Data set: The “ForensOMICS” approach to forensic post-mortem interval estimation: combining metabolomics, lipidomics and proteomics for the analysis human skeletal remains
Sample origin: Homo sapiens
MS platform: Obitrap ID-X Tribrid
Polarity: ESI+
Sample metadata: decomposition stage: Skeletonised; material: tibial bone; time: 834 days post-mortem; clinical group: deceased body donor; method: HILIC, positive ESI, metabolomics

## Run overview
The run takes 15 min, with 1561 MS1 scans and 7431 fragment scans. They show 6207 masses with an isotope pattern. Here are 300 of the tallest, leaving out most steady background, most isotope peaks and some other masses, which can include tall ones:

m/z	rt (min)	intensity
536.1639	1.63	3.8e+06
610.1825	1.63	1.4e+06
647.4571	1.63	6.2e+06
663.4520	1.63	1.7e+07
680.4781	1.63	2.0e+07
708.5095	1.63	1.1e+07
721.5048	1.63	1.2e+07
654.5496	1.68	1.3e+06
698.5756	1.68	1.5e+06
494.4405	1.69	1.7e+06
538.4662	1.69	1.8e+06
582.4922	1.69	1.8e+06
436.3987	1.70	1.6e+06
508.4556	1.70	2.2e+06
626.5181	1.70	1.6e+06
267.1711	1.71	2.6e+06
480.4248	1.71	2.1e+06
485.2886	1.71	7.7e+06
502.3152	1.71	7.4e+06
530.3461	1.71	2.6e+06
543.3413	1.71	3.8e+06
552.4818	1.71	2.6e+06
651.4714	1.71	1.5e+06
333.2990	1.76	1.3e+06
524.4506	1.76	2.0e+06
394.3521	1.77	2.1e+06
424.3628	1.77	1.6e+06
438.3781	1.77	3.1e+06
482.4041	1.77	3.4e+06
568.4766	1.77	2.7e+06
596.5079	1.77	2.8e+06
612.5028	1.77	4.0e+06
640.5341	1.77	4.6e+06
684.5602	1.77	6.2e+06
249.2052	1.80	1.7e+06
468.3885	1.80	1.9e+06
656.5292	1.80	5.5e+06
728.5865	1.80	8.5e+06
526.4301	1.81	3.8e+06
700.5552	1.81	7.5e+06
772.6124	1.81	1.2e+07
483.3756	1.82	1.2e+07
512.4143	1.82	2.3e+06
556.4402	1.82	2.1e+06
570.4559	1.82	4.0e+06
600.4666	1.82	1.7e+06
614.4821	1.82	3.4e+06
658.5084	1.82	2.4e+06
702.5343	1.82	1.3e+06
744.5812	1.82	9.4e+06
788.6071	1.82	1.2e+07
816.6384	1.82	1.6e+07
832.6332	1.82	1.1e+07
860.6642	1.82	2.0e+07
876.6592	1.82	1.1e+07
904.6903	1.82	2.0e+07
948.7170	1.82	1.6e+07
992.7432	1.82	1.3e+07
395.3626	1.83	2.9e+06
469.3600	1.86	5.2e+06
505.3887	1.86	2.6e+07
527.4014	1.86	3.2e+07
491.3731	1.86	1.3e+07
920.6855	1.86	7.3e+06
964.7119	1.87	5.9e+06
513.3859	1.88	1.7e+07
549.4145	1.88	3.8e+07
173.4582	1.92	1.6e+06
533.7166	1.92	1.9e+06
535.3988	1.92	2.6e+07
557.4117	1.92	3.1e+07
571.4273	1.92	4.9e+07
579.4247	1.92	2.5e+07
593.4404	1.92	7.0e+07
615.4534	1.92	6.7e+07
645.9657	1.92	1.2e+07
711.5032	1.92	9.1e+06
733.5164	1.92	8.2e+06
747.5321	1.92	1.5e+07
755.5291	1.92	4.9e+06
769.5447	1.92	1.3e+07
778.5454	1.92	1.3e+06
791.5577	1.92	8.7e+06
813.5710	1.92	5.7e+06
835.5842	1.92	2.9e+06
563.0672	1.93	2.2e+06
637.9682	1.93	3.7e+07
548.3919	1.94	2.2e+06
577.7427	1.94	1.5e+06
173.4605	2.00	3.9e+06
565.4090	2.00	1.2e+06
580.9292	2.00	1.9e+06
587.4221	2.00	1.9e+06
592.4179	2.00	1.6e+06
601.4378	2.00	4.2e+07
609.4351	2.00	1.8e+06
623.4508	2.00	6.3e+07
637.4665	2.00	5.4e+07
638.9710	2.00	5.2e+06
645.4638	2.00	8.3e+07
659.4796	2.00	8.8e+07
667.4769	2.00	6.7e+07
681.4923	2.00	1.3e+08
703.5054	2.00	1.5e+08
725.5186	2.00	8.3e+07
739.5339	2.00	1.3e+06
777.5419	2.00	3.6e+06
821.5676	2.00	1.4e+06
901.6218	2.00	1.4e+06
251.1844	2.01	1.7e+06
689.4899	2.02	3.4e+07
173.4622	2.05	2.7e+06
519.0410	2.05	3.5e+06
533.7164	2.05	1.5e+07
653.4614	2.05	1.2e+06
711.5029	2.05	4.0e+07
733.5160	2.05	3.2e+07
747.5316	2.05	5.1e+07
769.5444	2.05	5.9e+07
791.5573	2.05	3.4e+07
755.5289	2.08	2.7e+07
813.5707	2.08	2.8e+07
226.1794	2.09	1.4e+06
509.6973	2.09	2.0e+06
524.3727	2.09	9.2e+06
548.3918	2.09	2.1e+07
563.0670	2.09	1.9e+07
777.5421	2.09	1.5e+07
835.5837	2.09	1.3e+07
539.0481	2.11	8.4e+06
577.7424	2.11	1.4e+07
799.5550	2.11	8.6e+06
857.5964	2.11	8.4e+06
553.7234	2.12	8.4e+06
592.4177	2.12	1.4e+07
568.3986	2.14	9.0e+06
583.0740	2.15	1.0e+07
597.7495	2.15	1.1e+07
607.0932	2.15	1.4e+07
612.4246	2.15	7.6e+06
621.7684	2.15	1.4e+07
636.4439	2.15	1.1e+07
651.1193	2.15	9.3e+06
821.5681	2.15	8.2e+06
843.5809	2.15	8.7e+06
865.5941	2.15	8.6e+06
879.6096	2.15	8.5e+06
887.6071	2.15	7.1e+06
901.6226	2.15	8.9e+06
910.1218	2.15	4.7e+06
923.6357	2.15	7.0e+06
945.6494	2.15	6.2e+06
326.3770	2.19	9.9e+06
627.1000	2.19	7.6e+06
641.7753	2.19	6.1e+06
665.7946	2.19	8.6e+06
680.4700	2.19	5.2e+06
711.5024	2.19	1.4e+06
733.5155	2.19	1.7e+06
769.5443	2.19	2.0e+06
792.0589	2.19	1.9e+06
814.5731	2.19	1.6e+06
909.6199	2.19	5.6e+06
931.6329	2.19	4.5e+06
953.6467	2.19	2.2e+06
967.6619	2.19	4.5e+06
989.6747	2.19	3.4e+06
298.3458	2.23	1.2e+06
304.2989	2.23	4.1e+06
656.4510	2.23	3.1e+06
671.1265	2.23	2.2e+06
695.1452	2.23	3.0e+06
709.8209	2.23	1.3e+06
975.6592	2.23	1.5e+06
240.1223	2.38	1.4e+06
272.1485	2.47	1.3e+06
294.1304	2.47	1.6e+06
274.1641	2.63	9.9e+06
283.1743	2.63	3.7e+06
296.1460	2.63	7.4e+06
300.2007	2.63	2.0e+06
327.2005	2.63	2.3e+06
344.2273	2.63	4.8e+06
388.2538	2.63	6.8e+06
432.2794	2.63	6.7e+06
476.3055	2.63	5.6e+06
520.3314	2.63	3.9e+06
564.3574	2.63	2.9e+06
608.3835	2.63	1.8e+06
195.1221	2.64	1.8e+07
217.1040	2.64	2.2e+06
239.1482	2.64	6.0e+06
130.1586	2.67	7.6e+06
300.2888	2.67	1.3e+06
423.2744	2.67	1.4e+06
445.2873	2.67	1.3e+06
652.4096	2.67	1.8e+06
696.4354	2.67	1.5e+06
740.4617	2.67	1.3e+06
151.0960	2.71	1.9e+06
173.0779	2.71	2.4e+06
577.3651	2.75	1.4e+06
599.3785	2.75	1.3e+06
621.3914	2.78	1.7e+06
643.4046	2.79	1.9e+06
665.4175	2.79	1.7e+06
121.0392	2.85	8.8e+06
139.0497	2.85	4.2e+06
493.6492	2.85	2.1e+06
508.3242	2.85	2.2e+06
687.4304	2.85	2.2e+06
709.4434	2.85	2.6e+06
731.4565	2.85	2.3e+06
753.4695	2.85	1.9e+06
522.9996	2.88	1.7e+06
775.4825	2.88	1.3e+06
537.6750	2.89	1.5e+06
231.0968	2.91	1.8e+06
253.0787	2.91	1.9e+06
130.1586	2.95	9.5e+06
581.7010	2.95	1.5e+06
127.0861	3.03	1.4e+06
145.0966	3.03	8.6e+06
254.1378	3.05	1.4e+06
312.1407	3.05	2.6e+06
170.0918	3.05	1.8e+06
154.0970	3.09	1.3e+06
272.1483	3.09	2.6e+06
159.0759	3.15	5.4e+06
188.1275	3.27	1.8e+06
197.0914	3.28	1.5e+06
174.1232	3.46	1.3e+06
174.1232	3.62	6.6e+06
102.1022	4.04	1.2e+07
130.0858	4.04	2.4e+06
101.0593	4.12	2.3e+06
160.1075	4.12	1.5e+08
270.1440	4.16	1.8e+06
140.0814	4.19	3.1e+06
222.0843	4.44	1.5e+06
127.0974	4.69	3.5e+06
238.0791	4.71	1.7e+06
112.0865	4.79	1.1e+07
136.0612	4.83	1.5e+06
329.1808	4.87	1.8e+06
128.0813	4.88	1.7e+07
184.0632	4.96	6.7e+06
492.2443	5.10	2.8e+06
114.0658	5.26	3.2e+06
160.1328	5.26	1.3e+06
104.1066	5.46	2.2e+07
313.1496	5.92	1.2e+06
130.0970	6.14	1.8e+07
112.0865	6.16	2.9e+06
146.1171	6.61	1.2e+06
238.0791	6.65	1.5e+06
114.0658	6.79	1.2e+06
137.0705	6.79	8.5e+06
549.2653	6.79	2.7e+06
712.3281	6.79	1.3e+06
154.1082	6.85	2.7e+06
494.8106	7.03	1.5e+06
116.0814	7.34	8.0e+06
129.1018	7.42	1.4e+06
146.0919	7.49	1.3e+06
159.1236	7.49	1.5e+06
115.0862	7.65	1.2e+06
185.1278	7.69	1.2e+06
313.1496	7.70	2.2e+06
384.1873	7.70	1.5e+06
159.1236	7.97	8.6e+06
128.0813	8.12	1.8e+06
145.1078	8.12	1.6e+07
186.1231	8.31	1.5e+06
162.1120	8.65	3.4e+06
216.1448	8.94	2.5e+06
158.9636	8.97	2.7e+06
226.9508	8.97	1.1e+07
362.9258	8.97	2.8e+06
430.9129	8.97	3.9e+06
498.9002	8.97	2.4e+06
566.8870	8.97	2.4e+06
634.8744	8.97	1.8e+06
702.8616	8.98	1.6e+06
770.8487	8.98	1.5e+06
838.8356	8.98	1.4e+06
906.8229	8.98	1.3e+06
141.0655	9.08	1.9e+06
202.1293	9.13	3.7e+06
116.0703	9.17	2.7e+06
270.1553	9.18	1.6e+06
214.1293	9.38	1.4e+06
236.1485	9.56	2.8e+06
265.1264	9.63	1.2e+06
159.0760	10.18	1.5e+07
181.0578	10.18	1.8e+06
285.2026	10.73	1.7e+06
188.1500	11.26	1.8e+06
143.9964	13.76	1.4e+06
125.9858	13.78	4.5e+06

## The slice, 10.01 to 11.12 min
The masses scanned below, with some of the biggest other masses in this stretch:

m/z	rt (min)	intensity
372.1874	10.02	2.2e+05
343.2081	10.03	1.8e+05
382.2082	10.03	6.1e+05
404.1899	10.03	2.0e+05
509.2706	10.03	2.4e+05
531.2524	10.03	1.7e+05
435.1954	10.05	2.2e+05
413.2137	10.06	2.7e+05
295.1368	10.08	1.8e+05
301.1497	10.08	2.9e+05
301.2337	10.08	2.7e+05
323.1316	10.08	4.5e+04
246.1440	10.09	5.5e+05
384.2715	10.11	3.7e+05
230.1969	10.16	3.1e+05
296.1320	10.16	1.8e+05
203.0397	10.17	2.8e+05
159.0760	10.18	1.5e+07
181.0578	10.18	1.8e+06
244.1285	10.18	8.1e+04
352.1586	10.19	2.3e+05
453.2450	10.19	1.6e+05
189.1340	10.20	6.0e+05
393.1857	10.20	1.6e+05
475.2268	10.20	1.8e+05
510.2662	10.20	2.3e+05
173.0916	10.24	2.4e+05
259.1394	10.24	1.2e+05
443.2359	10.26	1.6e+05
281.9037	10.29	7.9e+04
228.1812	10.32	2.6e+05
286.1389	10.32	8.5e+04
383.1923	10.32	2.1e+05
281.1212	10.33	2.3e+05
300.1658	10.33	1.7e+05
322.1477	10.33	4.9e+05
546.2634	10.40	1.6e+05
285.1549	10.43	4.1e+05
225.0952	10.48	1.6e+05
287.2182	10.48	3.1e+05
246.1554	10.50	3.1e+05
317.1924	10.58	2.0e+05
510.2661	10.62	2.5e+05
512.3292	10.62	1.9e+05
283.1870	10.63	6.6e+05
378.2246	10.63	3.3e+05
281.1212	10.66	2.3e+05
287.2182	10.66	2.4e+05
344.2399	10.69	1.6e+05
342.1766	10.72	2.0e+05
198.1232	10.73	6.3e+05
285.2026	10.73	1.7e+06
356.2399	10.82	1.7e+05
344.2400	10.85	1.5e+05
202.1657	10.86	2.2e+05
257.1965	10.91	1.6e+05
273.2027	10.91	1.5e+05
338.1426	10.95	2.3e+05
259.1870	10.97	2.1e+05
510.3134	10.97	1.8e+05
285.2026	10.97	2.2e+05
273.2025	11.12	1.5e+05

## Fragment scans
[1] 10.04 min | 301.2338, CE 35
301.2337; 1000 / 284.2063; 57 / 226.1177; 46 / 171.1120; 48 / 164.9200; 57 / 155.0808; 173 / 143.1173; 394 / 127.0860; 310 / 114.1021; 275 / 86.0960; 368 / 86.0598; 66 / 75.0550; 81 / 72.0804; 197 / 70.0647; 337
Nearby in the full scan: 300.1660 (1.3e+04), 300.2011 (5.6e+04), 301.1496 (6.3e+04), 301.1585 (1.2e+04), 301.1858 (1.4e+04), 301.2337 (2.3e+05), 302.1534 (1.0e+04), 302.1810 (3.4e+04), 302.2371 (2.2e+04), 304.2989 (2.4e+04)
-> C13H29N6O2+; most likely C13H28N6O2 as [M+H]+. No structure assigned. The call may need more than this one scan.
Ranked candidates for C13H28N6O2 [M+H]+: CC(C)CCNC(=O)CNC(=O)C(N)CCCN=C(N)N (in silico) (0.06); CCC(C)CNC(=O)CNC(=O)C(N)CCCN=C(N)N (in silico) (0.06); other (0.88)
Fragment ions: m/z 70.0647 C4H8N+; m/z 72.0804 C4H10N+; m/z 75.0550 C2H7N2O+; m/z 86.0598 C4H8NO+; m/z 86.0960 C5H12N+; m/z 114.1021 C5H12N3+; m/z 127.0860 C6H11N2O+; m/z 143.1173 C7H15N2O+; m/z 155.0808 C7H11N2O2+; m/z 171.1120 C8H15N2O2+; m/z 284.2063 C13H26N5O2+; m/z 301.2337 C13H29N6O2+ precursor

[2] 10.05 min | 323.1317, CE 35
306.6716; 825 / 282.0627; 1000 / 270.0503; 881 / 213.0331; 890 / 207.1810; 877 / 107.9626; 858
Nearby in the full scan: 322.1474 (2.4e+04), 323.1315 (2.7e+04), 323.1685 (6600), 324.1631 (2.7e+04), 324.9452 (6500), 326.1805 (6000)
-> Ion formula C12H20N4NaO5+; adduct and structure open. Another ion of the same compound would help confirm this. Much of the strong signal is not assigned to this ion.

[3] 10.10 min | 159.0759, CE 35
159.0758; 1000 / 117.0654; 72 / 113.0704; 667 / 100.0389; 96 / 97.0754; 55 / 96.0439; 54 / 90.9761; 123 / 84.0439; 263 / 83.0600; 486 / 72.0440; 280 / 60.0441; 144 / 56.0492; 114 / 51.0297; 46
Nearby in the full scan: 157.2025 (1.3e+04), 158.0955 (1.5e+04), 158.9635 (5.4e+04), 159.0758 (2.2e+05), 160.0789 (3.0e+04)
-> Tentative: 5-hydroxyectoine (C6H10N2O3, [M+H]+), CC1=NC(C(=O)O)C(O)CN1, or a close isomer.
Fragment ions: m/z 56.0492 C3H6N+; m/z 60.0441 C2H6NO+; m/z 72.0440 C3H6NO+; m/z 83.0600 C4H7N2+; m/z 84.0439 C4H6NO+; m/z 96.0439 C5H6NO+; m/z 100.0389 C4H6NO2+; m/z 113.0704 C5H9N2O+; m/z 117.0654 C4H9N2O2+; m/z 159.0758 C6H11N2O3+ precursor

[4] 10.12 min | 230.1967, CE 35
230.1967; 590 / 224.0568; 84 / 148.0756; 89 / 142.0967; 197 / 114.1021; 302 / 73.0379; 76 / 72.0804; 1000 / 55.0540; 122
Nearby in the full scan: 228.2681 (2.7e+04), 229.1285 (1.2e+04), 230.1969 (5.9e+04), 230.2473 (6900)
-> C10H24N5O+; most likely C10H23N5O as [M+H]+. No structure assigned.
Ranked candidates for C10H23N5O [M+H]+: CC(C)C(N)C(=O)NCCCCNC(=N)N (in silico) (0.15); CC(C)C(NC(=O)C(N)CCCN)C(=N)N (0.04); N=C(NCCCCN)NCCCCNC=O (in silico) (0.03); other (0.78)
Fragment ions: m/z 55.0540 C4H7+; m/z 72.0804 C4H10N+; m/z 114.1021 C5H12N3+; m/z 142.0967 C6H12N3O+; m/z 230.1967 C10H24N5O+ precursor

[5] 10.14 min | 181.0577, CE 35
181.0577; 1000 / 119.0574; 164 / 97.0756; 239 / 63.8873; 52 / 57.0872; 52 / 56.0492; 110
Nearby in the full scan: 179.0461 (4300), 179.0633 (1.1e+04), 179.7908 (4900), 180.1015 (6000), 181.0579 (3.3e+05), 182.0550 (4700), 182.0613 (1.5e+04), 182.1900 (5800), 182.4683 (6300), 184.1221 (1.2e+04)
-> Comes out with scan 3, and together they fit one molecule, C6H10N2O3, as [M+H]+ there and [M+Na]+ here. So this ion is probably C6H10N2NaO3+.
Fragment ions: m/z 56.0492 C3H6N+; m/z 97.0756 C5H9N2+; m/z 119.0574 C5H8N2Na+; m/z 181.0577 C6H10N2NaO3+ precursor

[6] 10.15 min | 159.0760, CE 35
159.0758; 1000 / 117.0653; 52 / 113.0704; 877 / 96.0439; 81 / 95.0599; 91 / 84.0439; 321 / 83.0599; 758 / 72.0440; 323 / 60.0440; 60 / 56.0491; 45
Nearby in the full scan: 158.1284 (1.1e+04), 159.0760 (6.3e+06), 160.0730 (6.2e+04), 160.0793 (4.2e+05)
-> Level 2: 5-hydroxyectoine | C6H10N2O3 | [M+H]+ | OC1CNC(C)=NC1C(=O)O.
Fragment ions: m/z 56.0491 C3H6N+; m/z 60.0440 C2H6NO+; m/z 72.0440 C3H6NO+; m/z 83.0599 C4H7N2+; m/z 84.0439 C4H6NO+; m/z 95.0599 C5H7N2+; m/z 96.0439 C5H6NO+; m/z 113.0704 C5H9N2O+; m/z 117.0653 C4H9N2O2+; m/z 159.0758 C6H11N2O3+ precursor

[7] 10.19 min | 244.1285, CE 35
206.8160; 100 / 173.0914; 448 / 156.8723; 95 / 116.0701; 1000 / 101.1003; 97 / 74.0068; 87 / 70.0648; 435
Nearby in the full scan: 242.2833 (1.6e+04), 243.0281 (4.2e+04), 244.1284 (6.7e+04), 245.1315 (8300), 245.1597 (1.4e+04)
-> Ion formula C10H18N3O4+; adduct and structure open.
Fragment ions: m/z 70.0648 C4H8N+; m/z 116.0701 C5H10NO2+; m/z 173.0914 C7H13N2O3+

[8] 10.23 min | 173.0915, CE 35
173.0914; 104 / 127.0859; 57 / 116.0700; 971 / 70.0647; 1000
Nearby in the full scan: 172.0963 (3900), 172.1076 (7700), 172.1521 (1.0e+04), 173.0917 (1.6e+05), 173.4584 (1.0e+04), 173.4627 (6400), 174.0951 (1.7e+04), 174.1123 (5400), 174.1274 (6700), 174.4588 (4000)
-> Ion formula C7H13N2O3+; adduct and structure open. Possibly formed in the source.
Fragment ions: m/z 70.0647 C4H8N+; m/z 116.0700 C5H10NO2+; m/z 127.0859 C6H11N2O+; m/z 173.0914 C7H13N2O3+ precursor

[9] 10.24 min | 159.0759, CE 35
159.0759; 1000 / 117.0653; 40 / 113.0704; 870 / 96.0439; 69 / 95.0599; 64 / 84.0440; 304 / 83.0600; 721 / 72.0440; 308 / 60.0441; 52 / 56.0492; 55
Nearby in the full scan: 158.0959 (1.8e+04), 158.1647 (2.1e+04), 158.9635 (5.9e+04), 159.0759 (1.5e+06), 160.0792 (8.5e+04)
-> [M+H]+ of 5-hydroxyectoine (C6H10N2O3); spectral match. CC1=NC(C(=O)O)C(O)CN1.
Fragment ions: m/z 56.0492 C3H6N+; m/z 60.0441 C2H6NO+; m/z 72.0440 C3H6NO+; m/z 83.0600 C4H7N2+; m/z 84.0440 C4H6NO+; m/z 95.0599 C5H7N2+; m/z 96.0439 C5H6NO+; m/z 113.0704 C5H9N2O+; m/z 117.0653 C4H9N2O2+; m/z 159.0759 C6H11N2O3+ precursor

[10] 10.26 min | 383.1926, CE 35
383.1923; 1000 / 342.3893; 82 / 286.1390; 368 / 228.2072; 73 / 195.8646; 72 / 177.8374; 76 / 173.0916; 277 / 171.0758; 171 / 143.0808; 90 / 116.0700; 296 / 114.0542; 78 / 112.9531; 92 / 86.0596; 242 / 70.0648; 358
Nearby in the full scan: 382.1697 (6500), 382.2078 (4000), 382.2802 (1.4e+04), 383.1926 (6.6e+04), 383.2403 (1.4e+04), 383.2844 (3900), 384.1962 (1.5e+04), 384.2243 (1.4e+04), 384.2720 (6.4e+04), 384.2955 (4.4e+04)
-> C17H27N4O6+; most likely C17H26N4O6 as [M+H]+. No structure assigned.
Ranked candidates for C17H26N4O6 [M+H]+: O=C(O)C1CCCN1C(=O)CNC(=O)C1CC(O)CN1C(=O)C1CCCN1 (in silico) (0.20); other (0.80)
Fragment ions: m/z 70.0648 C4H8N+; m/z 86.0596 C4H8NO+; m/z 114.0542 C5H8NO2+; m/z 116.0700 C5H10NO2+; m/z 143.0808 C6H11N2O2+; m/z 171.0758 C7H11N2O3+; m/z 173.0916 C7H13N2O3+; m/z 286.1390 C12H20N3O5+; m/z 383.1923 C17H27N4O6+ precursor

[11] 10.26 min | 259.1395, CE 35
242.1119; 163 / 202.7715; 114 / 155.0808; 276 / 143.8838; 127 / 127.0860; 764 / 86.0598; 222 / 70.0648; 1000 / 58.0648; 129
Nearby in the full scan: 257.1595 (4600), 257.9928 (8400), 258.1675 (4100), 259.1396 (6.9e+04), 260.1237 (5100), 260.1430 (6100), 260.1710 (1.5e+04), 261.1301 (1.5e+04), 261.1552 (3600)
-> C10H19N4O4+; most likely C10H18N4O4 as [M+H]+. No structure assigned.
Ranked candidates for C10H18N4O4 [M+H]+: NCC(=O)N1CCCC1C(=O)NC(CO)C(N)=O (0.45); other (0.55)
Fragment ions: m/z 58.0648 C3H8N+; m/z 70.0648 C4H8N+; m/z 86.0598 C4H8NO+; m/z 127.0860 C6H11N2O+; m/z 155.0808 C7H11N2O2+; m/z 242.1119 C10H16N3O4+

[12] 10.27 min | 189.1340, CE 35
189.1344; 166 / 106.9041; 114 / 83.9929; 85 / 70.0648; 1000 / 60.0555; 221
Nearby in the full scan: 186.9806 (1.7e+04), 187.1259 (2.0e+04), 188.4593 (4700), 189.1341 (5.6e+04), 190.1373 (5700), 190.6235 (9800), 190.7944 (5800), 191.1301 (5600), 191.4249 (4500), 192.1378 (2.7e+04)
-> Ion formula C7H17N4O2+; adduct and structure open.
Ranked candidates for C7H16N4O2 [M+H]+: Arginine methyl ester, COC(=O)C(N)CCCN=C(N)N (0.08); CC(=O)NC(CCCO)NC(=N)N (in silico) (0.05); 3-amino-6-(diaminomethylideneamino)hexanoic acid, NC(N)=NCCCC(N)CC(=O)O (0.04); other (0.83)
Fragment ions: m/z 70.0648 C4H8N+; m/z 189.1344 C7H17N4O2+ precursor

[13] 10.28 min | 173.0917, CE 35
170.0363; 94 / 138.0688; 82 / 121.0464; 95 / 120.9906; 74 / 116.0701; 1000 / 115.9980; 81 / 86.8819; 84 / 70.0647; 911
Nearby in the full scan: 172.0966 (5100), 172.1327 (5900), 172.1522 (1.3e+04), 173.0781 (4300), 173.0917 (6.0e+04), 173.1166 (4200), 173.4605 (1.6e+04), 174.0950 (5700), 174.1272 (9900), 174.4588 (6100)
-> Ion formula C7H13N2O3+; adduct and structure open. Possibly formed in the source.
Fragment ions: m/z 70.0647 C4H8N+; m/z 116.0701 C5H10NO2+

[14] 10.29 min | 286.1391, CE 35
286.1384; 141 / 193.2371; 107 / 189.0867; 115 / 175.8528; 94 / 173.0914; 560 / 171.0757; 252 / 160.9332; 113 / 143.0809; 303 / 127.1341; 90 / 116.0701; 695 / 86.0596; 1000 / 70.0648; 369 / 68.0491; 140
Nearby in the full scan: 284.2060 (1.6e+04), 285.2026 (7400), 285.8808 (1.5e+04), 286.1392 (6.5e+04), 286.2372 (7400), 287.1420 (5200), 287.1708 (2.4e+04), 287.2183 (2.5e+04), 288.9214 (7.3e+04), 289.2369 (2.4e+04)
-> Ion formula C12H20N3O5+; adduct and structure open.
Fragment ions: m/z 68.0491 C4H6N+; m/z 70.0648 C4H8N+; m/z 86.0596 C4H8NO+; m/z 116.0701 C5H10NO2+; m/z 143.0809 C6H11N2O2+; m/z 171.0757 C7H11N2O3+; m/z 173.0914 C7H13N2O3+; m/z 189.0867 C7H13N2O4+; m/z 286.1384 C12H20N3O5+ precursor

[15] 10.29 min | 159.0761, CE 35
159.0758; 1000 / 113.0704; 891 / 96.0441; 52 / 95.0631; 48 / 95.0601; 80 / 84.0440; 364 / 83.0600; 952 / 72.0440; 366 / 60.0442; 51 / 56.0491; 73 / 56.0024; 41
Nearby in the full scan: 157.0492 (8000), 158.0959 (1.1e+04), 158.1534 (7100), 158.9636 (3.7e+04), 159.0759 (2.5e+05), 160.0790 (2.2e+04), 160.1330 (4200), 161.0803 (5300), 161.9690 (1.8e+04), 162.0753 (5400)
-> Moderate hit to 5-hydroxyectoine, CC1=NC(C(=O)O)C(O)CN1; C6H10N2O3 as [M+H]+. The formula is firmer than the structure.
Fragment ions: m/z 56.0491 C3H6N+; m/z 60.0442 C2H6NO+; m/z 72.0440 C3H6NO+; m/z 83.0600 C4H7N2+; m/z 84.0440 C4H6NO+; m/z 95.0601 C5H7N2+; m/z 96.0441 C5H6NO+; m/z 113.0704 C5H9N2O+; m/z 159.0758 C6H11N2O3+ precursor

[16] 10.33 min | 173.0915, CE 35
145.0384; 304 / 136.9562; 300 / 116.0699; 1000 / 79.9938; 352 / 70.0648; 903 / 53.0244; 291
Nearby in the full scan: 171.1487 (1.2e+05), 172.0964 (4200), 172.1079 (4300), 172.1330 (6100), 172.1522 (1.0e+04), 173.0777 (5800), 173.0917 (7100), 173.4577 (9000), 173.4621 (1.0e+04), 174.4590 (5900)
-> Ion formula C7H13N2O3+; adduct and structure open. Possibly formed in the source.
Fragment ions: m/z 70.0648 C4H8N+; m/z 116.0699 C5H10NO2+

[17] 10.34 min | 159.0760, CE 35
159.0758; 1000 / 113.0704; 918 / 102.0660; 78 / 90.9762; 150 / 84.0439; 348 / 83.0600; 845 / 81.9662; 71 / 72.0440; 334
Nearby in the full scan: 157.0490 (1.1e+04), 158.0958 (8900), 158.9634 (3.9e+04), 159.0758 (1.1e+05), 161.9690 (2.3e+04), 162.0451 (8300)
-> C6H10N2O3, seen as [M+H]+; assigned to 5-hydroxyectoine, CC1=NC(C(=O)O)C(O)CN1.
Ranked candidates for C6H10N2O3 [M+H]+: 5-hydroxyectoine, CC1=NC(C(=O)O)C(O)CN1 (0.91); other (0.09)
Fragment ions: m/z 72.0440 C3H6NO+; m/z 83.0600 C4H7N2+; m/z 84.0439 C4H6NO+; m/z 113.0704 C5H9N2O+; m/z 159.0758 C6H11N2O3+ precursor

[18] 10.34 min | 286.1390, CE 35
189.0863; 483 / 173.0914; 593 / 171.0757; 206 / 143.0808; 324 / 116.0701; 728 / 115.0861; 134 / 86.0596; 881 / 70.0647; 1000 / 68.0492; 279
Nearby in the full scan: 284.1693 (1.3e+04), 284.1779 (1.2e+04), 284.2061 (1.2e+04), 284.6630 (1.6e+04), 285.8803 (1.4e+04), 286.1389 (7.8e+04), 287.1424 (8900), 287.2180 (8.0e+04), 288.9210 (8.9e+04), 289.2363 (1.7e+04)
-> Ion formula C12H20N3O5+; adduct and structure open.
Fragment ions: m/z 68.0492 C4H6N+; m/z 70.0647 C4H8N+; m/z 86.0596 C4H8NO+; m/z 115.0861 C5H11N2O+; m/z 116.0701 C5H10NO2+; m/z 143.0808 C6H11N2O2+; m/z 171.0757 C7H11N2O3+; m/z 173.0914 C7H13N2O3+; m/z 189.0863 C7H13N2O4+

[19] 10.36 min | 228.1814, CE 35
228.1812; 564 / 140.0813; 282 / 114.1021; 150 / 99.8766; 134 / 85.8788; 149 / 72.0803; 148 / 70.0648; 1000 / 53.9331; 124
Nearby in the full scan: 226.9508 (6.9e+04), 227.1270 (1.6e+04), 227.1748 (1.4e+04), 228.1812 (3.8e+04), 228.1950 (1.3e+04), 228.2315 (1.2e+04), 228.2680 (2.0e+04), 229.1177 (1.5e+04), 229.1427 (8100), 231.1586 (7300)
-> C10H22N5O+; most likely C10H21N5O as [M+H]+. No structure assigned.
Ranked candidates for C10H21N5O [M+H]+: N=C(N)NCCCCNC(=O)C1CCCN1 (in silico) (0.16); other (0.84)
Fragment ions: m/z 70.0648 C4H8N+; m/z 72.0803 C4H10N+; m/z 114.1021 C5H12N3+; m/z 140.0813 C6H10N3O+; m/z 228.1812 C10H22N5O+ precursor

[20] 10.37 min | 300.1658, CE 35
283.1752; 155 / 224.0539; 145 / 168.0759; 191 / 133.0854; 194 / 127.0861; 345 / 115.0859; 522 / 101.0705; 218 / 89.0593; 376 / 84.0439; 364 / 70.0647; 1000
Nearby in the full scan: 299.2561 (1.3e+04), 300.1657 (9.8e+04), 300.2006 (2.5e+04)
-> C12H22N5O4+; most likely C12H21N5O4 as [M+H]+. No structure assigned.
Ranked candidates for C12H21N5O4 [M+H]+: NC(=O)CCC(N)C(=O)NCC(=O)N1CCCC1C(N)=O (in silico) (0.14); NCC(=O)NC(CCC(N)=O)C(=O)N1CCCC1C(N)=O (in silico) (0.03); other (0.83)
Fragment ions: m/z 70.0647 C4H8N+; m/z 84.0439 C4H6NO+; m/z 89.0593 C4H9O2+; m/z 101.0705 C4H9N2O+; m/z 115.0859 C5H11N2O+; m/z 127.0861 C6H11N2O+; m/z 133.0854 C6H13O3+; m/z 168.0759 C7H10N3O2+

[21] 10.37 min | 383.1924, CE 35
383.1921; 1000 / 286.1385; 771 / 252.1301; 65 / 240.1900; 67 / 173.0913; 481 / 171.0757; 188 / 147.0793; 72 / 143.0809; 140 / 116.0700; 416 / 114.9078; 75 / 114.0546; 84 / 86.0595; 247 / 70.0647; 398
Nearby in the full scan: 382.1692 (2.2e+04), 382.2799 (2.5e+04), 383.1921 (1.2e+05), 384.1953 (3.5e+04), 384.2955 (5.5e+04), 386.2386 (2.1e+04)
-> C17H27N4O6+; most likely C17H26N4O6 as [M+H]+. No structure assigned.
Ranked candidates for C17H26N4O6 [M+H]+: O=C(O)C1CCCN1C(=O)CNC(=O)C1CC(O)CN1C(=O)C1CCCN1 (in silico) (0.20); other (0.80)
Fragment ions: m/z 70.0647 C4H8N+; m/z 86.0595 C4H8NO+; m/z 114.0546 C5H8NO2+; m/z 116.0700 C5H10NO2+; m/z 143.0809 C6H11N2O2+; m/z 147.0793 C10H11O+; m/z 171.0757 C7H11N2O3+; m/z 173.0913 C7H13N2O3+; m/z 286.1385 C12H20N3O5+; m/z 383.1921 C17H27N4O6+ precursor

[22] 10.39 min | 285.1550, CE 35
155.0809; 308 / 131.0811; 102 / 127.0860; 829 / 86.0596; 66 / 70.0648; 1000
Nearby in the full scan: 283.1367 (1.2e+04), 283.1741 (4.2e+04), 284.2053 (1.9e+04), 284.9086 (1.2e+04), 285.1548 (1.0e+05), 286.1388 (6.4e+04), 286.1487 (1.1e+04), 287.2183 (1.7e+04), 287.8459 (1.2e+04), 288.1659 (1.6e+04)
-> Ion formula C12H21N4O4+; adduct and structure open. Possibly formed in the source.
Fragment ions: m/z 70.0648 C4H8N+; m/z 86.0596 C4H8NO+; m/z 127.0860 C6H11N2O+; m/z 131.0811 C5H11N2O2+; m/z 155.0809 C7H11N2O2+

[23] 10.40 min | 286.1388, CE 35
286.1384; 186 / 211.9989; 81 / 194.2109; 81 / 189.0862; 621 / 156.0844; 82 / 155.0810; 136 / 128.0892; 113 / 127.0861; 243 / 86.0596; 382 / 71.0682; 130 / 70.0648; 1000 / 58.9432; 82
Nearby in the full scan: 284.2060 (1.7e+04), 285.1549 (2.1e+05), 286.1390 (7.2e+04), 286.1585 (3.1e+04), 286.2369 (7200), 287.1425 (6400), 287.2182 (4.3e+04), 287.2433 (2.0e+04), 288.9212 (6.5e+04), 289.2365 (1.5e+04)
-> C12H20N3O5+; most likely C12H19N3O5 as [M+H]+. No structure assigned.
Ranked candidates for C12H19N3O5 [M+H]+: Glycyl-prolyl-hydroxyproline, NCC(=O)N1CCCC1C(=O)N1CC(O)CC1C(=O)O (0.25); O=C(O)CNC(=O)C1CC(O)CN1C(=O)C1CCCN1 (0.08); O=C(NCC(=O)N1CC(O)CC1C(=O)O)C1CCCN1 (in silico) (0.07); other (0.60)
Fragment ions: m/z 70.0648 C4H8N+; m/z 86.0596 C4H8NO+; m/z 127.0861 C6H11N2O+; m/z 155.0810 C7H11N2O2+; m/z 189.0862 C7H13N2O4+; m/z 286.1384 C12H20N3O5+ precursor

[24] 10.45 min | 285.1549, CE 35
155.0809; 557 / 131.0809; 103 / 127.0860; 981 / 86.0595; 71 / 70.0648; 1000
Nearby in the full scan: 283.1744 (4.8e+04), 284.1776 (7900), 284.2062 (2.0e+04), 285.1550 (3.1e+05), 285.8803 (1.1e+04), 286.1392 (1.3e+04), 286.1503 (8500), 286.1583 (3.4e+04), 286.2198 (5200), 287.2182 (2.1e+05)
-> Ion formula C12H21N4O4+; adduct and structure open.
Fragment ions: m/z 70.0648 C4H8N+; m/z 86.0595 C4H8NO+; m/z 127.0860 C6H11N2O+; m/z 131.0809 C5H11N2O2+; m/z 155.0809 C7H11N2O2+

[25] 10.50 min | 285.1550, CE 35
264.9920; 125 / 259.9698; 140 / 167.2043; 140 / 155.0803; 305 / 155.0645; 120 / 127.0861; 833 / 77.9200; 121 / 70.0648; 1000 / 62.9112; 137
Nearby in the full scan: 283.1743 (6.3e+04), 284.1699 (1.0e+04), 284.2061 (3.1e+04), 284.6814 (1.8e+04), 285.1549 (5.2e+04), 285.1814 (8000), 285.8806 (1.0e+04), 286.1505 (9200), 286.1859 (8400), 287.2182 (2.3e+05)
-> C12H21N4O4+; most likely C12H20N4O4 as [M+H]+. No structure assigned.
Ranked candidates for C12H20N4O4 [M+H]+: NCC(=O)N1CCCC1C(=O)N1CC(O)CC1C(N)=O (in silico) (0.14); other (0.86)
Fragment ions: m/z 70.0648 C4H8N+; m/z 127.0861 C6H11N2O+; m/z 155.0803 C7H11N2O2+

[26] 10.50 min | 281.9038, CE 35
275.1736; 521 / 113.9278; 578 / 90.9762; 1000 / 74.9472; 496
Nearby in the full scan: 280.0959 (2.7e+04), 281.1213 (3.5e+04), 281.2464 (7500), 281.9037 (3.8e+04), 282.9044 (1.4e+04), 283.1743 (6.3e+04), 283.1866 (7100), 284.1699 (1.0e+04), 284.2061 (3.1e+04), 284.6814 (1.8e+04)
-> Likely inorganic or metal-containing ion.

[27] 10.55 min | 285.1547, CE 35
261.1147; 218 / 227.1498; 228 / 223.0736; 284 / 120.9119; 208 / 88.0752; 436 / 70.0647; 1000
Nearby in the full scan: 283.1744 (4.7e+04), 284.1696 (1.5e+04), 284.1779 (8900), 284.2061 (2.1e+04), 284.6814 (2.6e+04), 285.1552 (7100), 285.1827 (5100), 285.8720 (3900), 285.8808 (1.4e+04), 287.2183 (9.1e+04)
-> C12H21N4O4+; most likely C12H20N4O4 as [M+H]+. No structure assigned. Class: Carboxylic acids and derivatives. A better scan would help confirm this. The spectrum may be mixed.
Ranked candidates for C12H20N4O4 [M+H]+: NCC(=O)N1CCCC1C(=O)N1CC(O)CC1C(N)=O (in silico) (0.13); other (0.87)
Fragment ions: m/z 70.0647 C4H8N+; m/z 88.0752 C4H10NO+; m/z 227.1498 C10H19N4O2+

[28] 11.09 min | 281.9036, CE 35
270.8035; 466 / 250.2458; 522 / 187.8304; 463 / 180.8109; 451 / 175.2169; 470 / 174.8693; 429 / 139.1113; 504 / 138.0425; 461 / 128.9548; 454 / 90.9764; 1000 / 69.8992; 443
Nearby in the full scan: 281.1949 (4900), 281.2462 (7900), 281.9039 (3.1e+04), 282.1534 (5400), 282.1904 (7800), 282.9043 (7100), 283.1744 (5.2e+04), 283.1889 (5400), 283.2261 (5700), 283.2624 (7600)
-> Likely inorganic or metal-containing ion.

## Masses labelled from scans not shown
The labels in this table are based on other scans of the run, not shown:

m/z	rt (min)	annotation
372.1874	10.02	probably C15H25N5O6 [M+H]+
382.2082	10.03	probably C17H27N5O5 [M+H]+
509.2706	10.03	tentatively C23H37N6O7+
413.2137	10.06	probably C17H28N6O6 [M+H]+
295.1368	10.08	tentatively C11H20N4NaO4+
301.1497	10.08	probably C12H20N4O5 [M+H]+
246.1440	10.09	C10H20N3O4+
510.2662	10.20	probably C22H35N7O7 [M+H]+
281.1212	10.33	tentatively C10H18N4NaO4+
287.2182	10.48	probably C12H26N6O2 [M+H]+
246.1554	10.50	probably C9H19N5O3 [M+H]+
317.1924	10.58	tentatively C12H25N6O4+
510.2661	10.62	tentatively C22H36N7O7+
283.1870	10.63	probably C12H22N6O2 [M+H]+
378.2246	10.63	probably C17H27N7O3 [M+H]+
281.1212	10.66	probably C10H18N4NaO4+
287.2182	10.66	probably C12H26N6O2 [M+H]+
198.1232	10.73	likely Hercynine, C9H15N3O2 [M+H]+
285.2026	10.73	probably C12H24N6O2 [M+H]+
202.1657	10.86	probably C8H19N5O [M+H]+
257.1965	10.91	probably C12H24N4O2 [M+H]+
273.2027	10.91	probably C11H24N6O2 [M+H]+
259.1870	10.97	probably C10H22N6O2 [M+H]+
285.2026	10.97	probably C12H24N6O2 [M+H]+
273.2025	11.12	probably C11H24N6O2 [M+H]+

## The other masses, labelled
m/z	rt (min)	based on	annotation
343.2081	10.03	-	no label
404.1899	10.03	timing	probably [M+Na]+ of the molecule that gives 382.2082 (C17H27N5O5)
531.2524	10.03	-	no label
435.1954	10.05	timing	probably [M+Na]+ of the molecule that gives 413.2137 (C17H28N6O6)
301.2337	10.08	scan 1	probably C13H28N6O2 [M+H]+
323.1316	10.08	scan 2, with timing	probably [M+Na]+ of the molecule that gives 301.1497 (C12H20N4O5)
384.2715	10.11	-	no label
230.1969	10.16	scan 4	probably C10H23N5O [M+H]+
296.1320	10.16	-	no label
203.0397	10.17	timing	probably [M+2Na-H]+ of the molecule that gives 159.0760 (putatively 5-hydroxyectoine)
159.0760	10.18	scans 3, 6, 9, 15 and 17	putatively 5-hydroxyectoine, C6H10N2O3 [M+H]+
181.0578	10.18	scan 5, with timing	probably [M+Na]+ of the molecule that gives 159.0760 (putatively 5-hydroxyectoine)
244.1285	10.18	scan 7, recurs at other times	C10H18N3O4+ (perhaps background, or a peak's tail)
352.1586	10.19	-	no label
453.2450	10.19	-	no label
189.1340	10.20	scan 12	C7H17N4O2+
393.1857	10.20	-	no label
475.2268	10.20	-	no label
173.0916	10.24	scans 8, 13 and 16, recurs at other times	C7H13N2O3+ (perhaps background, or a peak's tail)
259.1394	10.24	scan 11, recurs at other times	probably C10H18N4O4 [M+H]+ (perhaps background, or a peak's tail)
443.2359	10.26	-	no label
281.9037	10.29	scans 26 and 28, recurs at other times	probably an inorganic or metal-containing ion (perhaps background, or a peak's tail)
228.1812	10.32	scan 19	probably C10H21N5O [M+H]+
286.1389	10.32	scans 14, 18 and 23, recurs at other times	probably C12H19N3O5 [M+H]+ (perhaps background, or a peak's tail)
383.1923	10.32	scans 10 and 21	probably C17H26N4O6 [M+H]+
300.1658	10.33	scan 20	probably C12H21N5O4 [M+H]+
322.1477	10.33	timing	probably [M+Na]+ of the molecule that gives 300.1658 (C12H21N5O4)
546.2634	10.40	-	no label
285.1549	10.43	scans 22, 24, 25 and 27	probably C12H20N4O4 [M+H]+
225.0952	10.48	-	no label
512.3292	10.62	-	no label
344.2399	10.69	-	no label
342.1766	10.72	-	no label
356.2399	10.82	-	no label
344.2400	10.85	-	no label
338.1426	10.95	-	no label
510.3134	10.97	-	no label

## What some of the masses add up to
- At 10.03 min, 2 masses probably come from one molecule, C17H27N5O5: 382.2082 [M+H]+ and 404.1899 [M+Na]+.
- At 10.06 min, 2 masses probably come from one molecule, C17H28N6O6: 413.2137 [M+H]+ and 435.1954 [M+Na]+.
- At 10.08 min, 2 masses probably come from one molecule, C12H20N4O5: 301.1497 [M+H]+ and 323.1316 [M+Na]+.
- At 10.18 min, 3 masses probably come from one molecule, putatively 5-hydroxyectoine (C6H10N2O3): 159.0760 [M+H]+, 181.0578 [M+Na]+ and 203.0397 [M+2Na-H]+.
- At 10.33 min, 2 masses probably come from one molecule, C12H21N5O4: 300.1658 [M+H]+ and 322.1477 [M+Na]+.